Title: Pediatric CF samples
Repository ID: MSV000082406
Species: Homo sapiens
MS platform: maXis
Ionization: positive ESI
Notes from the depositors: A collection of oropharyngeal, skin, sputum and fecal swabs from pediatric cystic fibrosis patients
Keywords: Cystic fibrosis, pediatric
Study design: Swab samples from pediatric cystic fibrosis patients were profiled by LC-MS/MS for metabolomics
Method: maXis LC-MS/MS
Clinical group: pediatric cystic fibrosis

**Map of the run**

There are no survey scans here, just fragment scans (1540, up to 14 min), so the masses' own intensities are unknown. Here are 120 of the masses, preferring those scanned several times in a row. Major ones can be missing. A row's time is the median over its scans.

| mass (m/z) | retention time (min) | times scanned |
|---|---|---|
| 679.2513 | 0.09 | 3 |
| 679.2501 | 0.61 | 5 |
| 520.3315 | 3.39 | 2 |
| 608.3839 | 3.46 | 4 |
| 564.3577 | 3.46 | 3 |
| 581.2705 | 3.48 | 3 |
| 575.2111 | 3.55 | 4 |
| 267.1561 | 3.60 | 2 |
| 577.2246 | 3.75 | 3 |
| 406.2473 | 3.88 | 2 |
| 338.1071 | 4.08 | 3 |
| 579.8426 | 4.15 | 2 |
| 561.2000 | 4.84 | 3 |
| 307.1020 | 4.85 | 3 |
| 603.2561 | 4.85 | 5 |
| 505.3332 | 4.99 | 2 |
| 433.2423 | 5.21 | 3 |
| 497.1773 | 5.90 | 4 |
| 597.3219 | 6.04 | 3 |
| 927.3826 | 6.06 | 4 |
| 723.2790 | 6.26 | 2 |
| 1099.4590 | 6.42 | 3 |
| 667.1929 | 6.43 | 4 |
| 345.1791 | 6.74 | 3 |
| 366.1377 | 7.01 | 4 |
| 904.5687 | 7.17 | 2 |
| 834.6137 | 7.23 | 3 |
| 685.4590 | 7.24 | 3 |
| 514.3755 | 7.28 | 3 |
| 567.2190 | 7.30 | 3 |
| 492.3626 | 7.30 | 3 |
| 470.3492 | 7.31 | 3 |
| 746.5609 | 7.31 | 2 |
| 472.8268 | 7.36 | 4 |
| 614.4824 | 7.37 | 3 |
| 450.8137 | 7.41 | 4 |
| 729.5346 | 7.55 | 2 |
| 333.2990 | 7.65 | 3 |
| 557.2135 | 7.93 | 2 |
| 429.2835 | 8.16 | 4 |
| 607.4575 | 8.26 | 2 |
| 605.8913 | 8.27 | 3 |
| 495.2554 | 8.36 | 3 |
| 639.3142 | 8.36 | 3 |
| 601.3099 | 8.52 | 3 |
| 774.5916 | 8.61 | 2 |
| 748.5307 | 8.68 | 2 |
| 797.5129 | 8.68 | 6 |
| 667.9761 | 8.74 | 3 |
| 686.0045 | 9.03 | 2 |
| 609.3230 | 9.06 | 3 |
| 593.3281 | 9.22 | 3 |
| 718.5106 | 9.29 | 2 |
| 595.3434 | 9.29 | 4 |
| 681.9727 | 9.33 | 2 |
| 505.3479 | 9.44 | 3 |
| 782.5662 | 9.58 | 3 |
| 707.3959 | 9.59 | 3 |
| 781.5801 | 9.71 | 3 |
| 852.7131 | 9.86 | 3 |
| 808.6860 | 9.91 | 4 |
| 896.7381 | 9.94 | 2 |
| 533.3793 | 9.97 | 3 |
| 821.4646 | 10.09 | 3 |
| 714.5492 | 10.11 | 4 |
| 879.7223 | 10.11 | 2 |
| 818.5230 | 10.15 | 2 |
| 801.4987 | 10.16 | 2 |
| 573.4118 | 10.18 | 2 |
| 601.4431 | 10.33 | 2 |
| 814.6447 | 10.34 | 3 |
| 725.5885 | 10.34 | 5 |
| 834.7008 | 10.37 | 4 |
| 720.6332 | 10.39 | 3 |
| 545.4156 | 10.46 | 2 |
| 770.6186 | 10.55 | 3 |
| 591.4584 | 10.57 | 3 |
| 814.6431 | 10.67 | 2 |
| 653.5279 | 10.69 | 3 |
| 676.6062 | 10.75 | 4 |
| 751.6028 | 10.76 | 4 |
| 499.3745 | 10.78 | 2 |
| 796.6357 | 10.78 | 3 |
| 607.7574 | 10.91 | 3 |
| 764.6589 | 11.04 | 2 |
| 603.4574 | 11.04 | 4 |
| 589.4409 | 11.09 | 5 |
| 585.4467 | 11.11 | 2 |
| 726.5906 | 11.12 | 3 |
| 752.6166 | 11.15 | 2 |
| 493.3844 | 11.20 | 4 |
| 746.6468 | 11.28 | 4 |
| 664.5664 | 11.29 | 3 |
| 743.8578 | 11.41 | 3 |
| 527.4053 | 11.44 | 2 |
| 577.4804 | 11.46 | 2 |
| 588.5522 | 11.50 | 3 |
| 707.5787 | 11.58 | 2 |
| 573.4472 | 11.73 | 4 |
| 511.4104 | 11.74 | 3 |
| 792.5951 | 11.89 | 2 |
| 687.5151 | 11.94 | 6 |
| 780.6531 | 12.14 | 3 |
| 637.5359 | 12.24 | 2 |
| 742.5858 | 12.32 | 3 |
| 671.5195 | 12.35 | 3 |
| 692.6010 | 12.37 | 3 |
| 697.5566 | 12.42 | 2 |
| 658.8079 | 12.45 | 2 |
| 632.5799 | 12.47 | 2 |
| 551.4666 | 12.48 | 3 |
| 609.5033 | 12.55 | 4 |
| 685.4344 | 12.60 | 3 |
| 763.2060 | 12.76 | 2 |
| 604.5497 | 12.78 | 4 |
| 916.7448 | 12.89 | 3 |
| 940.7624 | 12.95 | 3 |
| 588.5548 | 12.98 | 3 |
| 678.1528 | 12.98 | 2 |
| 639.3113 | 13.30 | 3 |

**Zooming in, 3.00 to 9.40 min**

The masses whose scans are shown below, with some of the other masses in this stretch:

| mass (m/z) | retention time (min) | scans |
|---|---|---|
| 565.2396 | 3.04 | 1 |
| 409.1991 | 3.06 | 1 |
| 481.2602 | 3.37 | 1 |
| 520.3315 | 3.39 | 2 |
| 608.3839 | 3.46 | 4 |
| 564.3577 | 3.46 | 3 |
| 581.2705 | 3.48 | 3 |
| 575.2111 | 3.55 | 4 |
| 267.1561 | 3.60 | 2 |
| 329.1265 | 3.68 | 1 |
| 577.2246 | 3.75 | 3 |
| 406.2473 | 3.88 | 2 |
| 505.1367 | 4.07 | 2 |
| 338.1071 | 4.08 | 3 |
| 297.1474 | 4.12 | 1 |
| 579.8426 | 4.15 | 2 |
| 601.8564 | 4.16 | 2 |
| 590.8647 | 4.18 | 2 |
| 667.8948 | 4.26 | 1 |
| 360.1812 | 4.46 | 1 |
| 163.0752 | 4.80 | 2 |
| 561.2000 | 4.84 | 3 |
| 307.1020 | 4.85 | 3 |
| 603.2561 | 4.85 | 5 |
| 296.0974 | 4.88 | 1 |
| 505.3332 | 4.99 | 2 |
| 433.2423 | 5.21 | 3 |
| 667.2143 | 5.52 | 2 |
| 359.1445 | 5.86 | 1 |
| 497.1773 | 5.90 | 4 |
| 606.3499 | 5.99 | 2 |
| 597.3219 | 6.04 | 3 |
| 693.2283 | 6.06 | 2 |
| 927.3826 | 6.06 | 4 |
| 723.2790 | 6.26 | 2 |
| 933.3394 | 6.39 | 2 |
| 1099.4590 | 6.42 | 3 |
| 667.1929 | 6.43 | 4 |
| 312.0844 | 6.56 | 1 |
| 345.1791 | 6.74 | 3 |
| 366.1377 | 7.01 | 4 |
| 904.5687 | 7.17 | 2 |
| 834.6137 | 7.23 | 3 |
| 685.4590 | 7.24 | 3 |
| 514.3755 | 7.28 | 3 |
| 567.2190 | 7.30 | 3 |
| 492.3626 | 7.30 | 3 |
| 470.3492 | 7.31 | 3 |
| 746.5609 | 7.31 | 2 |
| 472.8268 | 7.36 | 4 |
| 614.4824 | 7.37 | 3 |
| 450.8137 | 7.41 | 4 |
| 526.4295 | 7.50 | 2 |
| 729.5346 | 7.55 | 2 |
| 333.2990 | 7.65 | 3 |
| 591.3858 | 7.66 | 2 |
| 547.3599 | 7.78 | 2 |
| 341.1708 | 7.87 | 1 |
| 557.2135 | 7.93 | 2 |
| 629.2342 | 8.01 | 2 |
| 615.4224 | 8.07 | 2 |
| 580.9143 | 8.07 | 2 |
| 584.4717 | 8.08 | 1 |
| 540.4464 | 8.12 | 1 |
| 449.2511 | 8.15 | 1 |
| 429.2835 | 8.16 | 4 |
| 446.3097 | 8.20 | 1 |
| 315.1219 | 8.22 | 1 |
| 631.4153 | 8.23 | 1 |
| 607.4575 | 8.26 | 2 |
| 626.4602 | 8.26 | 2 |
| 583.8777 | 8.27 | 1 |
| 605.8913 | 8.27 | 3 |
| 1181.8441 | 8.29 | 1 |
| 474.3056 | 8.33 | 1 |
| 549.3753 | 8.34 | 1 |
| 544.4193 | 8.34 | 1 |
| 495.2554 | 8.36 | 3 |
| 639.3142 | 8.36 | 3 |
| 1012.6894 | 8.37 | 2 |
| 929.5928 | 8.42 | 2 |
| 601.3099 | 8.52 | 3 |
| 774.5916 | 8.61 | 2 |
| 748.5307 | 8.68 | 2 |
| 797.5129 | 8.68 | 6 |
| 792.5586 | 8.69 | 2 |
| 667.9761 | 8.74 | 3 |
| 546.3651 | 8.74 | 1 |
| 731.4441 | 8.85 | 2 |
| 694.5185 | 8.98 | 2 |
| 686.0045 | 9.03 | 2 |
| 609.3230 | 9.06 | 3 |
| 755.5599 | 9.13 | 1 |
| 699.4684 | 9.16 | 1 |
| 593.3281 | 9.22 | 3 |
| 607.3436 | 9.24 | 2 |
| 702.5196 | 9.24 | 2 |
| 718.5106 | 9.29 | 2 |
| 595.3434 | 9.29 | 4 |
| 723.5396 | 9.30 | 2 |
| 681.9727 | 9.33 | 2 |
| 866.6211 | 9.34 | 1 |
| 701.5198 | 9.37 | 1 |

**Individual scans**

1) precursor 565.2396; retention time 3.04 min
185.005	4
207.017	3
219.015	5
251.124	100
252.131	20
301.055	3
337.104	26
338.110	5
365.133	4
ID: Ion formula probably C30H38NaO9+.
Fragment ions:
m/z 365.133 C20H22NaO5+
m/z 251.124 C12H20NaO4+

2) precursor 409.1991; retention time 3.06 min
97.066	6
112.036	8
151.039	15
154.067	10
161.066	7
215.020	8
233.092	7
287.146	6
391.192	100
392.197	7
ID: Ion formula probably C23H30NaO5+. A better scan would help confirm this.

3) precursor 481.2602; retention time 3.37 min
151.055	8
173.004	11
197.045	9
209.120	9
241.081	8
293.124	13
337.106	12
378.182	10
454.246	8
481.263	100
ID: Ion formula probably C20H42NaO11+. This ion alone may not settle the call.

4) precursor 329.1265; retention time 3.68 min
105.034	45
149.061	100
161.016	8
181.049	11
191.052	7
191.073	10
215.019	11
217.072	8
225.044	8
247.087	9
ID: Ranked ion formulas (unconfirmed): C13H21N4O4S+, score 0.10.

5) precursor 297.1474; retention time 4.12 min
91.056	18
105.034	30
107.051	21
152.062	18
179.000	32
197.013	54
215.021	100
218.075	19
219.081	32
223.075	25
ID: Ion formula probably C19H21O3+. Some main peaks are unassigned, so the spectrum may be mixed.

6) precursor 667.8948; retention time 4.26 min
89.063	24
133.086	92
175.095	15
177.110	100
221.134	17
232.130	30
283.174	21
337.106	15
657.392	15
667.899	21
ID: Small ions: 133.086 C6H13O3+.

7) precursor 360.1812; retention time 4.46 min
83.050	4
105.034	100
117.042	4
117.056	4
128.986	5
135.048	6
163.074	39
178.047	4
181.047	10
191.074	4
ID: Ion formula probably C20H26NO5+. A better scan would help confirm this.
Fragment ions:
m/z 105.034 C7H5O+

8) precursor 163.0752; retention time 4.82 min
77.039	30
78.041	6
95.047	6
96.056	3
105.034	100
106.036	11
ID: C10H11O2+; most likely C10H10O2 as [M+H]+. No structure assigned. A better scan would help confirm this.
Chance of each structure for C10H10O2 [M+H]+:
0.37 Benzoylacetone, CC(=O)CC(=O)c1ccccc1
0.09 Allyl benzoate, C=CCOC(=O)c1ccccc1
0.06 cyclopropyl benzoate, O=C(OC1CC1)c1ccccc1
0.48 none of these
Fragment ions:
m/z 105.034 C7H5O+ loss of C3H6O
m/z 77.039 C6H5+ loss of C4H6O2

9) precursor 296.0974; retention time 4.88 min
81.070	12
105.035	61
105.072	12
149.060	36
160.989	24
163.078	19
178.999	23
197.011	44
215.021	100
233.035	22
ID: Small ions: 81.070 C6H9+.

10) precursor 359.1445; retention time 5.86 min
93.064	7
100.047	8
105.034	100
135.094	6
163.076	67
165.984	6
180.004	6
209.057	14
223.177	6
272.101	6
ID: Ion formula probably C18H24NaO6+. A better scan would help confirm this.

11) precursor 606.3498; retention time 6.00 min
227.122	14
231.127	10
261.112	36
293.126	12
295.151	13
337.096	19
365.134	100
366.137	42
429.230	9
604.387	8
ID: Ion formula probably C29H52NO12+. A better scan would help confirm this.

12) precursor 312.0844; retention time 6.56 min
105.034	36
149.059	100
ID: Not annotated.

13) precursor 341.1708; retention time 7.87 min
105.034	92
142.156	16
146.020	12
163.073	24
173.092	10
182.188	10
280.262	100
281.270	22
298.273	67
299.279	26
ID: Small ions: 173.092 C7H13N2O3+.

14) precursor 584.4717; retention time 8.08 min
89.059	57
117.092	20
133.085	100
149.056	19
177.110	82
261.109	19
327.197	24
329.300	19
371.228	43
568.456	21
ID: [M+NH4]+ of C30H62O9; a weak lead is CCCCCCCCCCCCCCOCCOCCOCCOCCOCCOCCOCCOCCO or something close to it.

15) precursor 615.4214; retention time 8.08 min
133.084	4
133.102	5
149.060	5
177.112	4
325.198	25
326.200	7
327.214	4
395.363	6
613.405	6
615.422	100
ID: Ion formula probably C35H60NaO7+. A better scan would help confirm this.

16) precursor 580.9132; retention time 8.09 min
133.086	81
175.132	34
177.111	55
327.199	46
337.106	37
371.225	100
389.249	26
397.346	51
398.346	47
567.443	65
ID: Small ions: 133.086 C6H13O3+.

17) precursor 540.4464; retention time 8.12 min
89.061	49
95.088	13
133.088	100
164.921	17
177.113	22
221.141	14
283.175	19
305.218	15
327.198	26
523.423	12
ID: Ion formula probably C28H62NO8+. Likely class: Organooxygen compounds.
Fragment ions:
m/z 283.175 C12H27O7+

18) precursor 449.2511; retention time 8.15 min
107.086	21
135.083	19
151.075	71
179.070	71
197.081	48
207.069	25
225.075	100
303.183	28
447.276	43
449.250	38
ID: Small ions: 107.086 C8H11+.

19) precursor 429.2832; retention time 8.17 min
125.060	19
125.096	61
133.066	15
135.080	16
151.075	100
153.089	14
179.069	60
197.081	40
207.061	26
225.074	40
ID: Ion formula probably C23H41O7+. This ion alone may not settle the call.
Fragment ions:
m/z 225.074 C11H13O5+
m/z 151.075 C9H11O2+
m/z 135.080 C9H11O+
m/z 125.096 C8H13O+
m/z 125.060 C7H9O2+

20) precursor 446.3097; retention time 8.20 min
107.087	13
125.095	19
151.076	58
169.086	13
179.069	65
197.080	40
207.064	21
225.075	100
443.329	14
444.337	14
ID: C23H44NO7+; most likely C23H40O7 as [M+NH4]+. No structure assigned.
Fragment ions:
m/z 225.075 C11H13O5+
m/z 207.064 C11H11O4+
m/z 197.080 C10H13O4+
m/z 179.069 C10H11O3+
m/z 169.086 C9H13O3+
m/z 151.076 C9H11O2+
m/z 125.095 C8H13O+

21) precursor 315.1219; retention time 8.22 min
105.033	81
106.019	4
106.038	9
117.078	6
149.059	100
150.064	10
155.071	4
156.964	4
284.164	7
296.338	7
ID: Tentatively Diethylene glycol dibenzoate, O=C(OCCOCCOC(=O)c1ccccc1)c1ccccc1 (C18H18O5, [M+H]+). Likely class: Benzene and substituted derivatives. A better scan would help confirm this.
Chance of each structure for C18H18O5 [M+H]+:
0.68 Diethylene glycol dibenzoate, O=C(OCCOCCOC(=O)c1ccccc1)c1ccccc1
0.32 none of these
Fragment ions:
m/z 149.059 C9H9O2+ loss of C9H10O3
m/z 105.033 C7H5O+

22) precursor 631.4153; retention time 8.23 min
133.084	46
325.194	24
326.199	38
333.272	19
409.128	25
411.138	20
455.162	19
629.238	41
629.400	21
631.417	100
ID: Ion formula probably C35H60NaO8+. This ion alone may not settle the call.

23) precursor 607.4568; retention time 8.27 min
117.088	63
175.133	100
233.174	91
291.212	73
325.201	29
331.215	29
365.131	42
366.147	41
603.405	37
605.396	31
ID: Ion formula probably C36H63O7+. A better scan would help confirm this. Some main peaks are unassigned, so the spectrum may be mixed.

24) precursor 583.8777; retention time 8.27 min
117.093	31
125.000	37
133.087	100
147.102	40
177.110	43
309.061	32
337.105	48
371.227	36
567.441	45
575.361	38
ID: Small ions: 147.102 C7H15O3+.

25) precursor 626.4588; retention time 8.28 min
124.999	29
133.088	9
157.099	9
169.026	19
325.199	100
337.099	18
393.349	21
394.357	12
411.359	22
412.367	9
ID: Ion formula probably C35H64NO8+. A better scan would help confirm this.

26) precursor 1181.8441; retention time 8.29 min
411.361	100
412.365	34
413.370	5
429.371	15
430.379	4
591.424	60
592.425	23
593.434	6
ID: Ion formula C70H117O14+; adduct and structure open. Some main peaks are unassigned, so the spectrum may be mixed.

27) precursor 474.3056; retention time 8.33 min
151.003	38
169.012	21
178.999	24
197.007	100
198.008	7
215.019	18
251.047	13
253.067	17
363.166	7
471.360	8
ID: Ion formula probably C24H44NO8+.
Fragment ions:
m/z 197.007 C8H5O6+
m/z 169.012 C7H5O5+

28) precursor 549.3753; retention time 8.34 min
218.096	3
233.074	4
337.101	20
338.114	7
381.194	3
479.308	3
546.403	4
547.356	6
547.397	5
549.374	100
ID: Ion formula probably C30H54NaO7+. This ion alone may not settle the call.

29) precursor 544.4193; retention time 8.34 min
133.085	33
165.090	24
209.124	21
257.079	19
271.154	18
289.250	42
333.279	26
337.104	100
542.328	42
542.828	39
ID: Ion formula probably C30H58NO7+. Some main peaks are unassigned, so the spectrum may be mixed.

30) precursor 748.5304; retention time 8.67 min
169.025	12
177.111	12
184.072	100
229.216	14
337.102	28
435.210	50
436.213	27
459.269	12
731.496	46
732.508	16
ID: Ion formula probably C36H79NO12P+. The call may need more than this one scan.
Fragment ions:
m/z 459.269 C20H44O9P+
m/z 337.102 C13H22O8P+
m/z 229.216 C14H29O2+
m/z 184.072 C5H15NO4P+
m/z 177.111 C8H17O4+
m/z 169.025 C4H10O5P+

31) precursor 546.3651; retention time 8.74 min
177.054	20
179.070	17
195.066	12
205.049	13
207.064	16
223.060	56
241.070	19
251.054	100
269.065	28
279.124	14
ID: C28H52NO9+; most likely C28H48O9 as [M+NH4]+. No structure assigned.
Fragment ions:
m/z 279.124 C18H17NO2+•
m/z 269.065 C12H13O7+
m/z 251.054 C12H11O6+
m/z 241.070 C11H13O6+
m/z 223.060 C11H11O5+
m/z 207.064 C11H11O4+
m/z 205.049 C11H9O4+
m/z 179.070 C10H11O3+
m/z 177.054 C10H9O3+

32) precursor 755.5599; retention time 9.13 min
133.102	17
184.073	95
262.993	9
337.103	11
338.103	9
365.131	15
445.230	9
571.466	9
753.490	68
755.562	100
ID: Not annotated.

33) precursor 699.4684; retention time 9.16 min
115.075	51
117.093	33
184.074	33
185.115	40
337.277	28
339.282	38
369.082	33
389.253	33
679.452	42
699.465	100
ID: Small ions: 115.075 C6H11O2+.

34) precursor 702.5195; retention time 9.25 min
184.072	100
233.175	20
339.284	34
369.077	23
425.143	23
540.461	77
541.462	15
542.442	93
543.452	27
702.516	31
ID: Unknown.

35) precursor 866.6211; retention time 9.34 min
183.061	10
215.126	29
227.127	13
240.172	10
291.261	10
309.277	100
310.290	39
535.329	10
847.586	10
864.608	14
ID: Ion formula probably C47H90NNaO9P+. This ion alone may not settle the call.
Fragment ions:
m/z 227.127 C12H19O4+
m/z 215.126 C9H20NaO4+

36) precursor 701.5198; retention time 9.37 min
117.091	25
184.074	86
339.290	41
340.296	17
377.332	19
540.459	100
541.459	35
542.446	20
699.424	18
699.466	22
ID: Small ions: 117.091 C6H13O2+. Ranked ion formulas (unconfirmed): C38H74N2O7P+, score 0.16.

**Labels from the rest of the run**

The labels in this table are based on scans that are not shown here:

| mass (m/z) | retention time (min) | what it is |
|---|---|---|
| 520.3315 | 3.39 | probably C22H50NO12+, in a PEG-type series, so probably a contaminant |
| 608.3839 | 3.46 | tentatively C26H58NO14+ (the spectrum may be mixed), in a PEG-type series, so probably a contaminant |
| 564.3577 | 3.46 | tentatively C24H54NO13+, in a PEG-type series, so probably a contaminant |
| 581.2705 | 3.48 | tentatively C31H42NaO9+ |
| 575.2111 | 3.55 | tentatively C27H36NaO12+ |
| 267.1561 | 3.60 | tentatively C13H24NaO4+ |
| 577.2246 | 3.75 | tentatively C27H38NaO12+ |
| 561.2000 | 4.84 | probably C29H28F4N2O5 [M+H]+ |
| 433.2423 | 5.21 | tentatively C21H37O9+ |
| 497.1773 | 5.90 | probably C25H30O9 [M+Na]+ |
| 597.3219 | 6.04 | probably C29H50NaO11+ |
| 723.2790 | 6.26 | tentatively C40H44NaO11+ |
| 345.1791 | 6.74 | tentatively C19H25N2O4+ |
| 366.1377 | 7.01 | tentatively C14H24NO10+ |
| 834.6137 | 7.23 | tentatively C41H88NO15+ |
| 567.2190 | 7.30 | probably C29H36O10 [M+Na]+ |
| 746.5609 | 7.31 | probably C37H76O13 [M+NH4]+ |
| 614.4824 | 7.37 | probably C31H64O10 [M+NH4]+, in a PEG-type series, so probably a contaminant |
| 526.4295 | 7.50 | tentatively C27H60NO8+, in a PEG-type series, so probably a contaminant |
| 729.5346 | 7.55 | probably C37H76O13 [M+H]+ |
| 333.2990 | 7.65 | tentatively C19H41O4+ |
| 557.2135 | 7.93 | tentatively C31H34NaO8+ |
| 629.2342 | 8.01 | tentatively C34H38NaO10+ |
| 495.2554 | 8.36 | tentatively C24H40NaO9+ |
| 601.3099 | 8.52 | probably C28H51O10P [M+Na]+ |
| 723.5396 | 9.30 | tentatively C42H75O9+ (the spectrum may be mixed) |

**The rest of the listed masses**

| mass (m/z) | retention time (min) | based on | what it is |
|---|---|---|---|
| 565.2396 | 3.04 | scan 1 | tentatively C30H38NaO9+ |
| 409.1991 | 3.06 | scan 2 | tentatively C23H30NaO5+ |
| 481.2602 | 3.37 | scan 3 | tentatively C20H42NaO11+ |
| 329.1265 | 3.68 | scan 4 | not assigned |
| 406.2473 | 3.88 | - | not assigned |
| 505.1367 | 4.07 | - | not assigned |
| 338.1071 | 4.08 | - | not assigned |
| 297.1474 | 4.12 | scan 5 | tentatively C19H21O3+ (the spectrum may be mixed) |
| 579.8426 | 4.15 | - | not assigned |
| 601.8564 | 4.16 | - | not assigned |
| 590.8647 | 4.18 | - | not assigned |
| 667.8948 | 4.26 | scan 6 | not assigned |
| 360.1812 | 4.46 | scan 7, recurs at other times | tentatively C20H26NO5+ (perhaps background, or a peak's tail) |
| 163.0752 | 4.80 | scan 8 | probably C10H10O2 [M+H]+ |
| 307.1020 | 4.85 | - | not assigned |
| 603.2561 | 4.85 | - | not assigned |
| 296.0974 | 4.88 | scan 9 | not assigned |
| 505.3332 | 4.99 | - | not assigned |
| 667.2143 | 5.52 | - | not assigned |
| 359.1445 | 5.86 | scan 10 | tentatively C18H24NaO6+ |
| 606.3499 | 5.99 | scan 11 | tentatively C29H52NO12+ |
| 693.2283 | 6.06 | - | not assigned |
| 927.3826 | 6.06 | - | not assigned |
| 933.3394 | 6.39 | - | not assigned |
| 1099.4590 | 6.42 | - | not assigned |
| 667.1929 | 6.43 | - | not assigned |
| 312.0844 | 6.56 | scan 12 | not assigned |
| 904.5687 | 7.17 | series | probably an ethoxylated polymer, in a series with steps of C2H4O |
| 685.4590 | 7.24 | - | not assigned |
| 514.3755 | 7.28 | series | probably an ethoxylated polymer, in a series with steps of C2H4O |
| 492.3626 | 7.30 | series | probably an ethoxylated polymer, in a series with steps of C2H4O |
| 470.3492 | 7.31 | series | probably an ethoxylated polymer, in a series with steps of C2H4O |
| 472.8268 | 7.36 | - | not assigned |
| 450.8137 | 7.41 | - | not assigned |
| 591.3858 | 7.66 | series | probably an ethoxylated polymer, in a series with steps of C2H4O |
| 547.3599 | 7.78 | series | probably an ethoxylated polymer, in a series with steps of C2H4O |
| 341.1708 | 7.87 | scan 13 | not assigned |
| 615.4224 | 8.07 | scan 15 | tentatively C35H60NaO7+ |
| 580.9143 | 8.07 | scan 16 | not assigned |
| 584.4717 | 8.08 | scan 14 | tentatively CCCCCCCCCCCCCCOCCOCCOCCOCCOCCOCCOCCOCCO or an isomer, C30H62O9 [M+NH4]+, usually a lab contaminant |
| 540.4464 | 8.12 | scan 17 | tentatively C28H62NO8+, in a PEG-type series, so probably a contaminant |
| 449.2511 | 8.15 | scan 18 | not assigned |
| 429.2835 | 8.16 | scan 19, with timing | probably [M+H]+ of the molecule that gives 446.3097 (C23H40O7) |
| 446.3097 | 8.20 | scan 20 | probably C23H40O7 [M+NH4]+ |
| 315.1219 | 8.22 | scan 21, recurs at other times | tentatively Diethylene glycol dibenzoate, C18H18O5 [M+H]+, usually a lab contaminant (perhaps background, or a peak's tail) |
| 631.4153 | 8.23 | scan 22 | tentatively C35H60NaO8+ |
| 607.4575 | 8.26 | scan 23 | tentatively C36H63O7+ (the spectrum may be mixed) |
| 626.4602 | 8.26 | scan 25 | tentatively C35H64NO8+ |
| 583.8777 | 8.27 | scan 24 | not assigned |
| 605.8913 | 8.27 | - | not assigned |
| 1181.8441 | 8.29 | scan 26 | probably C70H117O14+ (the spectrum may be mixed) |
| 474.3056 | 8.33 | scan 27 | tentatively C24H44NO8+ |
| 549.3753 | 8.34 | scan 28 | tentatively C30H54NaO7+ |
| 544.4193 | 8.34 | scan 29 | tentatively C30H58NO7+ (the spectrum may be mixed) |
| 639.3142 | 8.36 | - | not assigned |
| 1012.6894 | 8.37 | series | probably an ethoxylated polymer, in a series with steps of C2H4O |
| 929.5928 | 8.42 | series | probably an ethoxylated polymer, in a series with steps of C2H4O |
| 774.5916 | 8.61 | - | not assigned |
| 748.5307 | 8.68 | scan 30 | tentatively C36H79NO12P+, in a PEG-type series, so probably a contaminant |
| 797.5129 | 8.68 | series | probably an ethoxylated polymer, in a series with steps of C2H4O |
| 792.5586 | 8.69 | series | probably an ethoxylated polymer, in a series with steps of C2H4O |
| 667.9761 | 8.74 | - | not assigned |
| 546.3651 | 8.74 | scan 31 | probably C28H48O9 [M+NH4]+ |
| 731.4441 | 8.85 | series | probably an ethoxylated polymer, in a series with steps of C2H4O |
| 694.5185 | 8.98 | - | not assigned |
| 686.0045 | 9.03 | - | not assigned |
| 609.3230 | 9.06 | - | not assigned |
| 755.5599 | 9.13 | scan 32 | not assigned |
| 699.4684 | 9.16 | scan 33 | not assigned |
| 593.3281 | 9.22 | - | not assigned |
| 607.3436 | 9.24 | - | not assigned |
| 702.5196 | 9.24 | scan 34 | not assigned |
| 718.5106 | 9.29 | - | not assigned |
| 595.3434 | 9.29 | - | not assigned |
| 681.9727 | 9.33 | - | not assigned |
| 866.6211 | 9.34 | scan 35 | tentatively C47H90NNaO9P+ |
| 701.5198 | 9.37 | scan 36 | not assigned |

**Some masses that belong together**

- At 8.20 min, 2 masses probably come from one molecule, C23H40O7: 446.3097 [M+NH4]+ and 429.2835 [M+H]+.